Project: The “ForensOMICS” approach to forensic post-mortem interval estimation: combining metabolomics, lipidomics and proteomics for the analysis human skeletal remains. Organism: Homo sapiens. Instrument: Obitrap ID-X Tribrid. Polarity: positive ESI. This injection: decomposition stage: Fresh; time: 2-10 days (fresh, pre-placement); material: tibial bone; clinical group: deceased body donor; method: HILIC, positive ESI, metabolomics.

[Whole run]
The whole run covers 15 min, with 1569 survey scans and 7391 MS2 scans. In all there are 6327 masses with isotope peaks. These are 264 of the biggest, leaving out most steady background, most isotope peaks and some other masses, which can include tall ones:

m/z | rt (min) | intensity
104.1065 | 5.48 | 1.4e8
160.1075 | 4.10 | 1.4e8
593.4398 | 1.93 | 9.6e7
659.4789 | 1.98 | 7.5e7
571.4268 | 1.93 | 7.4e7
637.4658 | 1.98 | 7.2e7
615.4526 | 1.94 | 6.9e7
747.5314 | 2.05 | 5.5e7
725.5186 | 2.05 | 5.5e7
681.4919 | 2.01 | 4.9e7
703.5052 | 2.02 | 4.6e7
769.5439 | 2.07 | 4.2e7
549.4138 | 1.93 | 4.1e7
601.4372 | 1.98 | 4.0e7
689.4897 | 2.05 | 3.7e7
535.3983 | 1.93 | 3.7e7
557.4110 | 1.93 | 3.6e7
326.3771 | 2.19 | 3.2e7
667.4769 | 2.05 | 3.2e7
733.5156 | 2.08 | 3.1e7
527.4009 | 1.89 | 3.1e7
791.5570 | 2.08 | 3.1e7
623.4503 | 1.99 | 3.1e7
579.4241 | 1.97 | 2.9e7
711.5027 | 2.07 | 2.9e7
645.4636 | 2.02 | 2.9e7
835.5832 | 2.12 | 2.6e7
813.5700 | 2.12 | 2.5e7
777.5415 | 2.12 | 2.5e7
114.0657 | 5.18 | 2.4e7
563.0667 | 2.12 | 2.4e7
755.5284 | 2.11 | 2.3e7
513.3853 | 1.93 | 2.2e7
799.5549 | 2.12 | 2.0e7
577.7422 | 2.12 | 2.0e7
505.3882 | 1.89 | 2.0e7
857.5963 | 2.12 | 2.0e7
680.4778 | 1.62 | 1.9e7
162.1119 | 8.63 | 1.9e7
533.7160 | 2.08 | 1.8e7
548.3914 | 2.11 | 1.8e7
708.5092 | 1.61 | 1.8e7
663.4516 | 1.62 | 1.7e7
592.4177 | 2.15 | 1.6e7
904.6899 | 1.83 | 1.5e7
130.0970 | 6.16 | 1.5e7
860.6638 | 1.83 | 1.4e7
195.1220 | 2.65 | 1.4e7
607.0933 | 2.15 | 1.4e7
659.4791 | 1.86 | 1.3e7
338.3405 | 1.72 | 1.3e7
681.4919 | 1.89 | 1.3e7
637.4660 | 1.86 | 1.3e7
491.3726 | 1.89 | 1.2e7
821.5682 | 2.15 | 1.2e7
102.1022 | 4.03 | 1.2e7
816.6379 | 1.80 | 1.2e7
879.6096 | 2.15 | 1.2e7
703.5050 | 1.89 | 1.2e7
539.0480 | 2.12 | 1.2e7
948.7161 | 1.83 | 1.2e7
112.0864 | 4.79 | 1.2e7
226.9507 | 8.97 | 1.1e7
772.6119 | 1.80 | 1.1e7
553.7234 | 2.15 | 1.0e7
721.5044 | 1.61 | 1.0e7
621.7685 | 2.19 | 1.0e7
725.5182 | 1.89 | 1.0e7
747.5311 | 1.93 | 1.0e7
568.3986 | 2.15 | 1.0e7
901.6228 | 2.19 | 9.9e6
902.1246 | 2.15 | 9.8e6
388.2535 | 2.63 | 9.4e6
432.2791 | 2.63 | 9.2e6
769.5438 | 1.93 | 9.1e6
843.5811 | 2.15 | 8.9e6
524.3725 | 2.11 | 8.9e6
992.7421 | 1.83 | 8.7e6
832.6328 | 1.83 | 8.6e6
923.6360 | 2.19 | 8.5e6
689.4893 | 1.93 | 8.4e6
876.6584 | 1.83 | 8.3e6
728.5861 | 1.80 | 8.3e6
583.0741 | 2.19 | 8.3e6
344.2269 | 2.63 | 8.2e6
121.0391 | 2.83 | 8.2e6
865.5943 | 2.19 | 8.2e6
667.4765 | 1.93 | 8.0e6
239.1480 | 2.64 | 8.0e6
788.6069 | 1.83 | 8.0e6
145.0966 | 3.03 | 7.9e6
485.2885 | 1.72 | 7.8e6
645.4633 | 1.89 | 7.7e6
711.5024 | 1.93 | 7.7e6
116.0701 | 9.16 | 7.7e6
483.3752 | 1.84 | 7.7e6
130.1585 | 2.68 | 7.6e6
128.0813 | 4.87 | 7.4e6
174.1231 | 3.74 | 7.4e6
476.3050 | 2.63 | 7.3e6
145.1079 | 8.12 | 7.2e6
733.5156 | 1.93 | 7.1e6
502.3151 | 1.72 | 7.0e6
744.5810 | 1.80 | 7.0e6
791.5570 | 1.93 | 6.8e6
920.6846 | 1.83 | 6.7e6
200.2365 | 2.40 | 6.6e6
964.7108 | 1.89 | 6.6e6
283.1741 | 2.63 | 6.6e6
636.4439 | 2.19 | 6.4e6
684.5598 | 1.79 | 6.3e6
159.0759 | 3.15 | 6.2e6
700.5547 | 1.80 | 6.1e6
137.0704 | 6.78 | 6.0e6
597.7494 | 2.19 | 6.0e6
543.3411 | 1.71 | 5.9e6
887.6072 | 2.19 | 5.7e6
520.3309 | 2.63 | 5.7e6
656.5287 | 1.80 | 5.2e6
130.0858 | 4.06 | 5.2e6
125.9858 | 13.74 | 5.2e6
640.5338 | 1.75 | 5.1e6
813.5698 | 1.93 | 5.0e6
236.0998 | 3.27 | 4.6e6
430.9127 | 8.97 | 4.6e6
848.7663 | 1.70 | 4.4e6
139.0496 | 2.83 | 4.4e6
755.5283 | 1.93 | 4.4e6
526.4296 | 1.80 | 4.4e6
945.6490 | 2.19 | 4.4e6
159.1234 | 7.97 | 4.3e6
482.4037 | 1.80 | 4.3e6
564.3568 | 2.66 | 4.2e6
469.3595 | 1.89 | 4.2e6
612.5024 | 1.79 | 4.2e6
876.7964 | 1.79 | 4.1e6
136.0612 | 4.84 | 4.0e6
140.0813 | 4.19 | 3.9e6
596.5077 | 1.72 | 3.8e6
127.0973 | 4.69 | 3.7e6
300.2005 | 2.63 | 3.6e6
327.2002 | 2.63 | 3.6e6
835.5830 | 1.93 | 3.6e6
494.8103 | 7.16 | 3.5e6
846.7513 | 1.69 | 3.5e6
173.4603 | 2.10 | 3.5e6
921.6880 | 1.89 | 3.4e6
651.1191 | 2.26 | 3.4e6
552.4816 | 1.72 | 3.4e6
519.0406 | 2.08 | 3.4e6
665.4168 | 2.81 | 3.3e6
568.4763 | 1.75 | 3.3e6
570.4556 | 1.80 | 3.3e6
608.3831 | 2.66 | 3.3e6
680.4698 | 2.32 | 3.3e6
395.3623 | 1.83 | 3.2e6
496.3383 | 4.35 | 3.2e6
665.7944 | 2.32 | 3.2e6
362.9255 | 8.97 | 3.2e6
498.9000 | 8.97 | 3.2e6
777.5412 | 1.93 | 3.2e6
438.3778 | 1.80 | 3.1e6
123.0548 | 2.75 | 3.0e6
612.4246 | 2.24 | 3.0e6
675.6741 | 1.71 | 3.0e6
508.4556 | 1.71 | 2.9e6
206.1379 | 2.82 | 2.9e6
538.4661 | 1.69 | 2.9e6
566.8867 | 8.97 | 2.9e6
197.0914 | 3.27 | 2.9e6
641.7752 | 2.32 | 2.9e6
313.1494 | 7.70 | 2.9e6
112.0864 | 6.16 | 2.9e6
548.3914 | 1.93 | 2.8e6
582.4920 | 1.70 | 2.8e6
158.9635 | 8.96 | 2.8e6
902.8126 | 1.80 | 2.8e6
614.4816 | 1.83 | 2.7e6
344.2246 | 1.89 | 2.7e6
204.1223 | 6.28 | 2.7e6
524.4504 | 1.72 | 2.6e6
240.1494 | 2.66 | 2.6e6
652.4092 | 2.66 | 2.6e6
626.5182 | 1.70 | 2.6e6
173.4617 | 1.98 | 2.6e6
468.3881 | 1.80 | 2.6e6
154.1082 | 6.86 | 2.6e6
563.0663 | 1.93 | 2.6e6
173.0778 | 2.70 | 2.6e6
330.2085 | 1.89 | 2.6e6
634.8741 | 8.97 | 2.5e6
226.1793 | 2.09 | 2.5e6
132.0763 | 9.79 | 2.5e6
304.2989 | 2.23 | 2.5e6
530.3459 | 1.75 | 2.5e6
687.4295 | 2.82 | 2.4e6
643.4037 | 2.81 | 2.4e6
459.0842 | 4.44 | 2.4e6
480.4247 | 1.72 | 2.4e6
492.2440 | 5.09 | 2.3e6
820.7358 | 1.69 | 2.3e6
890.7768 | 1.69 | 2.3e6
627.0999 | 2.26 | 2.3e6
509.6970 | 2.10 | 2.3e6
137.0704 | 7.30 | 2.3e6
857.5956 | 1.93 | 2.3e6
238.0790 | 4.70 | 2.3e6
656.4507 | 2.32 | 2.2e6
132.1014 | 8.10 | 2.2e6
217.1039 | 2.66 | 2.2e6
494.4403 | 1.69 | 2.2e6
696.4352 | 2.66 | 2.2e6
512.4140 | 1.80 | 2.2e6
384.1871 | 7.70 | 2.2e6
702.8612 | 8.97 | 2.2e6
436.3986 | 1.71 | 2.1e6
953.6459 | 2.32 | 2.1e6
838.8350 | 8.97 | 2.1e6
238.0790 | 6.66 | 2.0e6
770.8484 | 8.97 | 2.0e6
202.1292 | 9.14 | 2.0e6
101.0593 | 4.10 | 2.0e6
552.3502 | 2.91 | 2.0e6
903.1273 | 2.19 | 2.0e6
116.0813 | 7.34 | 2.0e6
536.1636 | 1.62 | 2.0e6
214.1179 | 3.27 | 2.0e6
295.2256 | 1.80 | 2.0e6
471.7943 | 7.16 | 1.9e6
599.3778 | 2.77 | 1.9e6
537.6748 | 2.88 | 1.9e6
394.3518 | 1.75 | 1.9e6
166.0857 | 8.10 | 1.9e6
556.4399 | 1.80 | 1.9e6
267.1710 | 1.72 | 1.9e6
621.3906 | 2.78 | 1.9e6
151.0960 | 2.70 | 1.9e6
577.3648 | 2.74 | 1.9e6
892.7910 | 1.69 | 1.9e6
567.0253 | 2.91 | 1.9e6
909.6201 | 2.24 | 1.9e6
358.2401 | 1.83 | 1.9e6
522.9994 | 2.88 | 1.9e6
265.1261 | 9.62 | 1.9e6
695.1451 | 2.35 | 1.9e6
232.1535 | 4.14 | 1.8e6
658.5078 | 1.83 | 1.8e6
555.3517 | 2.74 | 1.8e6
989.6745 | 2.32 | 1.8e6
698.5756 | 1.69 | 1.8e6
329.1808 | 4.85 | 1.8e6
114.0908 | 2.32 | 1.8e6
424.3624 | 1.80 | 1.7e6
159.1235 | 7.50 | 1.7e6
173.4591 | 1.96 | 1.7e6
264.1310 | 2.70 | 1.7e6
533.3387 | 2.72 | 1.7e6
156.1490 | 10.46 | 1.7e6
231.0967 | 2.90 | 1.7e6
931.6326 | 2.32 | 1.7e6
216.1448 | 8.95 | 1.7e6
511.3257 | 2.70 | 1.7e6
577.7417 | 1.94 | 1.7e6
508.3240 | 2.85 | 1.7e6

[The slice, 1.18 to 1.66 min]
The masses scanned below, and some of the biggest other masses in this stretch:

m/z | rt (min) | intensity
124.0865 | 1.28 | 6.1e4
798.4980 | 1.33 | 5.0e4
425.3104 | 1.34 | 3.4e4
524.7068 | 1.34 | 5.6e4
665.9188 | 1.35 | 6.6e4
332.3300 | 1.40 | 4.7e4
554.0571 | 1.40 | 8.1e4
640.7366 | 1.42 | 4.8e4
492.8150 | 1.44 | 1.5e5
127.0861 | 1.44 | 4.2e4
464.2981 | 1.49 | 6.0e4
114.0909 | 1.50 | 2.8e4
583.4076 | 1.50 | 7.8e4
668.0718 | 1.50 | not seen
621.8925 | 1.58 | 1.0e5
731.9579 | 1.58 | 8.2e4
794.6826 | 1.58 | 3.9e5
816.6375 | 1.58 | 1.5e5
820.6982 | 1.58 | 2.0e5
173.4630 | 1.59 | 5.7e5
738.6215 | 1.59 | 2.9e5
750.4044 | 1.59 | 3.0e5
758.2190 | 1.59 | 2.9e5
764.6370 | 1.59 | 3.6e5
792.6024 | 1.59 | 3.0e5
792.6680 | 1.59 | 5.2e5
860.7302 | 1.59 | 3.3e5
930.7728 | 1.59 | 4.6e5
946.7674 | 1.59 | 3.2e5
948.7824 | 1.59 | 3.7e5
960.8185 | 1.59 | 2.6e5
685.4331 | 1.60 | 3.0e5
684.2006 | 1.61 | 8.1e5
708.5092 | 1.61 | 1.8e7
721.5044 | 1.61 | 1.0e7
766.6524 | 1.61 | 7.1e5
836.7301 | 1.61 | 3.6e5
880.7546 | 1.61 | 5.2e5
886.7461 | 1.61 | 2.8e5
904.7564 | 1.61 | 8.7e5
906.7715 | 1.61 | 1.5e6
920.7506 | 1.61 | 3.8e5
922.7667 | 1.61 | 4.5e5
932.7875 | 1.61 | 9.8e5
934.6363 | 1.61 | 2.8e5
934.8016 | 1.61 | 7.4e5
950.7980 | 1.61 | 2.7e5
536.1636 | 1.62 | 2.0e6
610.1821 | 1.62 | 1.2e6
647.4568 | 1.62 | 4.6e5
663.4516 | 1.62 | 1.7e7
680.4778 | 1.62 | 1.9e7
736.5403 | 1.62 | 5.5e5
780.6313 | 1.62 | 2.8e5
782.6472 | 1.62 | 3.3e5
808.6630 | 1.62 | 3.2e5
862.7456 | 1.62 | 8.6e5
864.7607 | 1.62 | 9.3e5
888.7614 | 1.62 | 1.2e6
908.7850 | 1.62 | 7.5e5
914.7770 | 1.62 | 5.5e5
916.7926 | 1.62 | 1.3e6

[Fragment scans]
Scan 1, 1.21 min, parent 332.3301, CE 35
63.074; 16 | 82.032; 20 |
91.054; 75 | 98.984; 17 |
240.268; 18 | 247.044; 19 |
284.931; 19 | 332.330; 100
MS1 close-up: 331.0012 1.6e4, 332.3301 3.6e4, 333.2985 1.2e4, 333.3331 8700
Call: [M]+ of C23H42N; a weak lead is Benzyl-dimethyl-tetradecylammonium, CCCCCCCCCCCCCC[N+](C)(C)Cc1ccccc1 or something close to it. Likely class: Benzene and substituted derivatives.
Peak formulas, by exact mass:
  332.330 = precursor
  240.268 = C16H34N+
  91.054 = C7H7+

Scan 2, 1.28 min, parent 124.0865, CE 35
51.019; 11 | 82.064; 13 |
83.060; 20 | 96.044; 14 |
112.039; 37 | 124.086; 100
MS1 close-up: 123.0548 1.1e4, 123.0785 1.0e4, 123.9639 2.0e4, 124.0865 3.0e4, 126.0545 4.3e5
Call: Ion formula C6H10N3+; adduct and structure open. The spectrum may be mixed.

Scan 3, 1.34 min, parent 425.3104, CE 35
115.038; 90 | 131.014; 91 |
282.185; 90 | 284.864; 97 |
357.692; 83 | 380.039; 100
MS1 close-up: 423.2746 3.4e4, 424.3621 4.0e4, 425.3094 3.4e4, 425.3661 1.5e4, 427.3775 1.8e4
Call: Tentative composition C21H45O8+. A better scan would help confirm this. Some main peaks are unassigned, so the spectrum may be mixed.

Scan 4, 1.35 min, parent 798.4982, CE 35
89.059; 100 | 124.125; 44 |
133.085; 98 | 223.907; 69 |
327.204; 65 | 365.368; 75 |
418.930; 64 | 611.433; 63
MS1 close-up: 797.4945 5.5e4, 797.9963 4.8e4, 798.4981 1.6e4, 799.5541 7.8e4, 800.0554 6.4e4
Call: [M+NH4]+ of C42H68O13; a weak lead is Saikosaponin A, CC1OC(OC2CCC3(C)C(CCC4(C)C3C=CC35OCC6(CCC(C)(C)CC63)C(O)CC45C)C2(C)CO)C(O)C(OC2OC(CO)C(O)C(O)C2O)C1O or something close to it. The spectrum may be mixed.
Peak formulas, by exact mass:
  611.433 = C31H63O11+
  133.085 = C6H13O3+
  89.059 = C4H9O2+

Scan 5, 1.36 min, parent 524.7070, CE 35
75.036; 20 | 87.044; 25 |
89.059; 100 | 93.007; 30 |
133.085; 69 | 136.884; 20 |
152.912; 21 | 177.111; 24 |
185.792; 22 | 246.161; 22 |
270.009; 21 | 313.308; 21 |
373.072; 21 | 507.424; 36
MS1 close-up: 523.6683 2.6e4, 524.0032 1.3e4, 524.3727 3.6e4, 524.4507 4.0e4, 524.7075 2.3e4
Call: No confident formula. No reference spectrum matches. The spectrum may be mixed.

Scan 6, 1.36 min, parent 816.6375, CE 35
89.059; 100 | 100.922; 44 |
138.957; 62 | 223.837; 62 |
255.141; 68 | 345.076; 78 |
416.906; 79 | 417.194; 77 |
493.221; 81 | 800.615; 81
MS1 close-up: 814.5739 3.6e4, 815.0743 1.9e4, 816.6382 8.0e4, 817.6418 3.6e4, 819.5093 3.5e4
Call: Tentative composition C42H90NO13+. A better scan would help confirm this. Some main peaks are unassigned, so the spectrum may be mixed.

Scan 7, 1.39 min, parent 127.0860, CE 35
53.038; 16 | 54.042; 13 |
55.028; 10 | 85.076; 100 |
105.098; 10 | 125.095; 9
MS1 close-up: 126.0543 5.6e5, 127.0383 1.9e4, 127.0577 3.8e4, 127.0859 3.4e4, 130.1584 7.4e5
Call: Likely formula C6H10N2O ([M+H]+, ion C6H11N2O+). The spectrum may be mixed.
Peak formulas, by exact mass:
  85.076 = C4H9N2+
  53.038 = C4H5+

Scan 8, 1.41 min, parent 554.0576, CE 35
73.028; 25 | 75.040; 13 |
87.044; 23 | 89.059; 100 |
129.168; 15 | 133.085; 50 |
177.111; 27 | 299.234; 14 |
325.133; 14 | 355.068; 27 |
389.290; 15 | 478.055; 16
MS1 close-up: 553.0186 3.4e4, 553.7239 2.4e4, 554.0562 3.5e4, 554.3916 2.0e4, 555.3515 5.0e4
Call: No confident formula. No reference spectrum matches. The spectrum may be mixed.

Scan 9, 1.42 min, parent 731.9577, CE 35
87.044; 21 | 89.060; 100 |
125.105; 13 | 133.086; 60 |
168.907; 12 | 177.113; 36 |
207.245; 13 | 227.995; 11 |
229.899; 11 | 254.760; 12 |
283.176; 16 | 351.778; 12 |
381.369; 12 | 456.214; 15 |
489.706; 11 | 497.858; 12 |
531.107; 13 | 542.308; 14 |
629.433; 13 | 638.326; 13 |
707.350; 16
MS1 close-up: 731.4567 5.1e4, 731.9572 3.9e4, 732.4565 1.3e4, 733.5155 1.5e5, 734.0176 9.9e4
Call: No confident formula. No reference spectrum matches. The spectrum may be mixed.

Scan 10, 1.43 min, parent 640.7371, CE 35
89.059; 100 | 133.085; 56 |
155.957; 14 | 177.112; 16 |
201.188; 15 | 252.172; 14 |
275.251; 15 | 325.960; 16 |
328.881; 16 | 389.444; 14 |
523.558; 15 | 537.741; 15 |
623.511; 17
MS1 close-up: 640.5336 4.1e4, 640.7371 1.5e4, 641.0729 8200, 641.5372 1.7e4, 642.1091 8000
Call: No confident formula. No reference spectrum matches. The spectrum may be mixed.

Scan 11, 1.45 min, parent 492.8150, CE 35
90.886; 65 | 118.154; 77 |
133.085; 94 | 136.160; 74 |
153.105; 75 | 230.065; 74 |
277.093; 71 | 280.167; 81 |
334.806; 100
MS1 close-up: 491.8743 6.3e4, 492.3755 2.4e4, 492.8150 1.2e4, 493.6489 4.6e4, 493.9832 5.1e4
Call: Reads as inorganic or metal-containing ion. A better scan would help confirm this. The spectrum may be mixed.

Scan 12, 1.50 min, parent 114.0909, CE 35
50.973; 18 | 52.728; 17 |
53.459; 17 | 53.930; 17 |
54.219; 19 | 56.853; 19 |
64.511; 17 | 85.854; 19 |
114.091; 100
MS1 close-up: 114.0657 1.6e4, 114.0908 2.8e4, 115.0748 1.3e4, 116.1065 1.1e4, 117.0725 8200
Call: Ion formula C6H12NO+; adduct and structure open. A better scan would help confirm this. Some main peaks are unassigned, so the spectrum may be mixed.

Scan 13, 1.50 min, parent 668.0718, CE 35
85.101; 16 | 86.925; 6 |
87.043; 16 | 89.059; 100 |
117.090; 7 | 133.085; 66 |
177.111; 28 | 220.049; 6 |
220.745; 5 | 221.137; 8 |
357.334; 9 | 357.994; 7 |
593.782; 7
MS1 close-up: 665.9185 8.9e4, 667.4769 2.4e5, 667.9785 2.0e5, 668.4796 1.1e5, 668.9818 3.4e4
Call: No confident formula. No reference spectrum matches.

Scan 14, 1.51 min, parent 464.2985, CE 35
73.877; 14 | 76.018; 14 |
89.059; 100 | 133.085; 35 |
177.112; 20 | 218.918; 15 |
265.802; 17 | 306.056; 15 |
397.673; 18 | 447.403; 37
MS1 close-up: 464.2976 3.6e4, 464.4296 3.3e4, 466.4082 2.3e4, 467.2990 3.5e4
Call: Ion formula C26H42NO6+; adduct and structure open. A better scan would help confirm this.

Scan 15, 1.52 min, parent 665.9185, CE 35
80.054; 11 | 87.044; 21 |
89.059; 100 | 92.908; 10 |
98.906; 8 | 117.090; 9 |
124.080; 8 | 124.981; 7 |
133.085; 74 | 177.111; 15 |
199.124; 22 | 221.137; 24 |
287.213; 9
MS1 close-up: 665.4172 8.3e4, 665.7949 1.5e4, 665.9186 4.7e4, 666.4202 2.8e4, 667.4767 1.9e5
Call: No confident formula. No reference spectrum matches. The spectrum may be mixed.

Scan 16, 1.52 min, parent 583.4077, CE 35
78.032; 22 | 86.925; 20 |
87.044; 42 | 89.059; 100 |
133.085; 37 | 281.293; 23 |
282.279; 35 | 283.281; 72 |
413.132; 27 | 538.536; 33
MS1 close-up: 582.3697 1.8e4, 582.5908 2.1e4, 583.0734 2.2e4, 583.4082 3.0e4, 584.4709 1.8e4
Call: No confident formula. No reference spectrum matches. The spectrum may be mixed.

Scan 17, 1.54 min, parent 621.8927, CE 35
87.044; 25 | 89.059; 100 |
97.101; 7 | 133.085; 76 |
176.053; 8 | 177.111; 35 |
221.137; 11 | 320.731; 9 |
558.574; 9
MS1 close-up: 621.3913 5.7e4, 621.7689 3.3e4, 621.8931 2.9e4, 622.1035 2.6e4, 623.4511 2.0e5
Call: No confident formula. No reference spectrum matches. The spectrum may be mixed.

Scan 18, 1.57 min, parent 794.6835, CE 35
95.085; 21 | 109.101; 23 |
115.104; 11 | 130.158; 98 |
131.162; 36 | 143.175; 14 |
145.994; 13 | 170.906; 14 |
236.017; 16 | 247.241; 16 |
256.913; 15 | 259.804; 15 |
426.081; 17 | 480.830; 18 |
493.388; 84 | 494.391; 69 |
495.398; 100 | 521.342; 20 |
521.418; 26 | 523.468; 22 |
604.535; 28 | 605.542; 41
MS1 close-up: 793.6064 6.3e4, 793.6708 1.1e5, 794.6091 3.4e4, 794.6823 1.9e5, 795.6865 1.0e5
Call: No confident formula. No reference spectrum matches.

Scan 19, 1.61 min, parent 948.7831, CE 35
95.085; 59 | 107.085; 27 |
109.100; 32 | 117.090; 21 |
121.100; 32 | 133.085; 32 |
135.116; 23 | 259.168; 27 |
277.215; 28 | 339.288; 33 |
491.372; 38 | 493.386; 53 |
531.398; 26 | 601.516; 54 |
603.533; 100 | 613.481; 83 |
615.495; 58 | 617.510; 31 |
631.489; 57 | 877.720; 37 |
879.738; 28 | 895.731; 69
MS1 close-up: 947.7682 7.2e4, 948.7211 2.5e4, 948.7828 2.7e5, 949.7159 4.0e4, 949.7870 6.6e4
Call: No confident formula. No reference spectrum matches.

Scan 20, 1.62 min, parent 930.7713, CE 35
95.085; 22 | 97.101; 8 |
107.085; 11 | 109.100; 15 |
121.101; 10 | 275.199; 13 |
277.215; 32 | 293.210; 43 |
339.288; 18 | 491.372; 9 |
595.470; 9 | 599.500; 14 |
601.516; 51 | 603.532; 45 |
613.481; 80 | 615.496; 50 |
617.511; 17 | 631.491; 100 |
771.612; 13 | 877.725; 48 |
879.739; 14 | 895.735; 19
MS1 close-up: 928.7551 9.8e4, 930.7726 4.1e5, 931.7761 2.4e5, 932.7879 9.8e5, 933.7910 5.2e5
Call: Tentative composition C57H104NO8+.
Peak formulas, by exact mass:
  895.735 = C57H99O7+
  877.725 = C57H97O6+
  771.612 = C48H83O7+
  631.491 = C39H67O6+
  617.511 = C39H69O5+
  615.496 = C39H67O5+
  613.481 = C39H65O5+
  603.532 = C39H71O4+
  601.516 = C39H69O4+
  599.500 = C39H67O4+
  491.372 = C30H51O5+
  339.288 = C21H39O3+
  293.210 = C18H29O3+
  277.215 = C18H29O2+
  275.199 = C18H27O2+
  121.101 = C9H13+
  109.100 = C8H13+
  107.085 = C8H11+
  97.101 = C7H13+
  95.085 = C7H11+

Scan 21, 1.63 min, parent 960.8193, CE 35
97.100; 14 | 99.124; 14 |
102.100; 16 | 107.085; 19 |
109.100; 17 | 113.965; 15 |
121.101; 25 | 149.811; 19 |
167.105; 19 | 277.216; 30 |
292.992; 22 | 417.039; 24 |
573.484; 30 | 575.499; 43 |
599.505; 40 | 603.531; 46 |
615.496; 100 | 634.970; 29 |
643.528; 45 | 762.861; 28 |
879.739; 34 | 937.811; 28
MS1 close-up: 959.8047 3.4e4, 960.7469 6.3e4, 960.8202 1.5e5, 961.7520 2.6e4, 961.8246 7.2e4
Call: No confident formula. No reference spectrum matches.

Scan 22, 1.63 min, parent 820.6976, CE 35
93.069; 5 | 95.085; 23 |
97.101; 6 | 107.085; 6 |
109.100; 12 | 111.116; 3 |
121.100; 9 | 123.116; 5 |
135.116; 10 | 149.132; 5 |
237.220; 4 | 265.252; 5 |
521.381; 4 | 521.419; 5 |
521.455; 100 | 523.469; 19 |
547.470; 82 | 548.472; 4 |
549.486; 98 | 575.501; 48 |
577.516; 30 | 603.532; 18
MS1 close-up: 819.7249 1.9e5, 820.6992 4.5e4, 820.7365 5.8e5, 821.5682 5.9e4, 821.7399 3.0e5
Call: Tentative composition C50H94NO7+. A better scan would help confirm this. The spectrum may be mixed.
Peak formulas, by exact mass:
  603.532 = C39H71O4+
  577.516 = C37H69O4+
  575.501 = C37H67O4+
  549.486 = C35H65O4+
  547.470 = C35H63O4+
  523.469 = C33H63O4+
  521.455 = C33H61O4+
  521.419 = C32H57O5+
  265.252 = C18H33O+
  237.220 = C16H29O+
  149.132 = C11H17+
  135.116 = C10H15+
  123.116 = C9H15+
  121.100 = C9H13+
  109.100 = C8H13+
  107.085 = C8H11+
  97.101 = C7H13+
  95.085 = C7H11+
  93.069 = C7H9+

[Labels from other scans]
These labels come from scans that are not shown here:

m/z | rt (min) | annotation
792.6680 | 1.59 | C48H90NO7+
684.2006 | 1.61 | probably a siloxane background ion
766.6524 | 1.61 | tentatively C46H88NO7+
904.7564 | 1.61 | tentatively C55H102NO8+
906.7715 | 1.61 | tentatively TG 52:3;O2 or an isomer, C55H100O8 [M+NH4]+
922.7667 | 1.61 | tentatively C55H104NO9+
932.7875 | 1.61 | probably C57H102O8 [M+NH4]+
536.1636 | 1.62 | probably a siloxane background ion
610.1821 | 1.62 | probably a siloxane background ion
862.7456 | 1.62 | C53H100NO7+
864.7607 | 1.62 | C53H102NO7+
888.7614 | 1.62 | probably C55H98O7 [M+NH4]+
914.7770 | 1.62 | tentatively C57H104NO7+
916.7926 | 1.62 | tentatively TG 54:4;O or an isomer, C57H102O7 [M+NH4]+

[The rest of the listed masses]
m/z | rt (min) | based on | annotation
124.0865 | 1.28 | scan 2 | probably C6H10N3+ (the spectrum may be mixed)
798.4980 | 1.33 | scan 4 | tentatively Saikosaponin A or an isomer, C42H68O13 [M+NH4]+ (the spectrum may be mixed)
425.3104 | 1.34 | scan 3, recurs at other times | tentatively C21H45O8+ (the spectrum may be mixed) (perhaps background, or a peak's tail)
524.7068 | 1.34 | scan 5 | not assigned
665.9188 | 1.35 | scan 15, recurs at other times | not assigned (perhaps background, or a peak's tail)
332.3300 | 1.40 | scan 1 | tentatively Benzyl-dimethyl-tetradecylammonium or an isomer, C23H42N [M]+, usually a lab contaminant
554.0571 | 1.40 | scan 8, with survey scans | probably an isotope peak of 553.7231
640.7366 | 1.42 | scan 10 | not assigned
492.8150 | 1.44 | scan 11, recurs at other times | probably an inorganic or metal-containing ion (perhaps background, or a peak's tail)
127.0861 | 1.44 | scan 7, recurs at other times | probably C6H10N2O [M+H]+ (the spectrum may be mixed) (perhaps background, or a peak's tail)
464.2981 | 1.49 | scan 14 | probably C26H42NO6+
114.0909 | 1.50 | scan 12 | probably C6H12NO+ (the spectrum may be mixed)
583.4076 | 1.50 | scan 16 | not assigned
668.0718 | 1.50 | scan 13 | not assigned
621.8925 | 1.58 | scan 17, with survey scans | probably an isotope peak of 621.3906
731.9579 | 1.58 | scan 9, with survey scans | probably an isotope peak of 731.4563
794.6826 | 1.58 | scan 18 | not assigned
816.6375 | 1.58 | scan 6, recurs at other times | tentatively C42H90NO13+ (the spectrum may be mixed) (perhaps background, or a peak's tail)
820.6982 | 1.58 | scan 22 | tentatively C50H94NO7+ (the spectrum may be mixed)
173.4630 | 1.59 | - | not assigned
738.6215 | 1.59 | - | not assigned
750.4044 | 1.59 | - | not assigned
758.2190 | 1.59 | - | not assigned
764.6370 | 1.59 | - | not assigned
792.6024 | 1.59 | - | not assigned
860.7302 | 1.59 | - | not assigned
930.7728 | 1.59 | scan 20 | tentatively C57H104NO8+
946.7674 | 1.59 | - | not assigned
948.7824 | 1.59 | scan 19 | not assigned
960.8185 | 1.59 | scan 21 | not assigned
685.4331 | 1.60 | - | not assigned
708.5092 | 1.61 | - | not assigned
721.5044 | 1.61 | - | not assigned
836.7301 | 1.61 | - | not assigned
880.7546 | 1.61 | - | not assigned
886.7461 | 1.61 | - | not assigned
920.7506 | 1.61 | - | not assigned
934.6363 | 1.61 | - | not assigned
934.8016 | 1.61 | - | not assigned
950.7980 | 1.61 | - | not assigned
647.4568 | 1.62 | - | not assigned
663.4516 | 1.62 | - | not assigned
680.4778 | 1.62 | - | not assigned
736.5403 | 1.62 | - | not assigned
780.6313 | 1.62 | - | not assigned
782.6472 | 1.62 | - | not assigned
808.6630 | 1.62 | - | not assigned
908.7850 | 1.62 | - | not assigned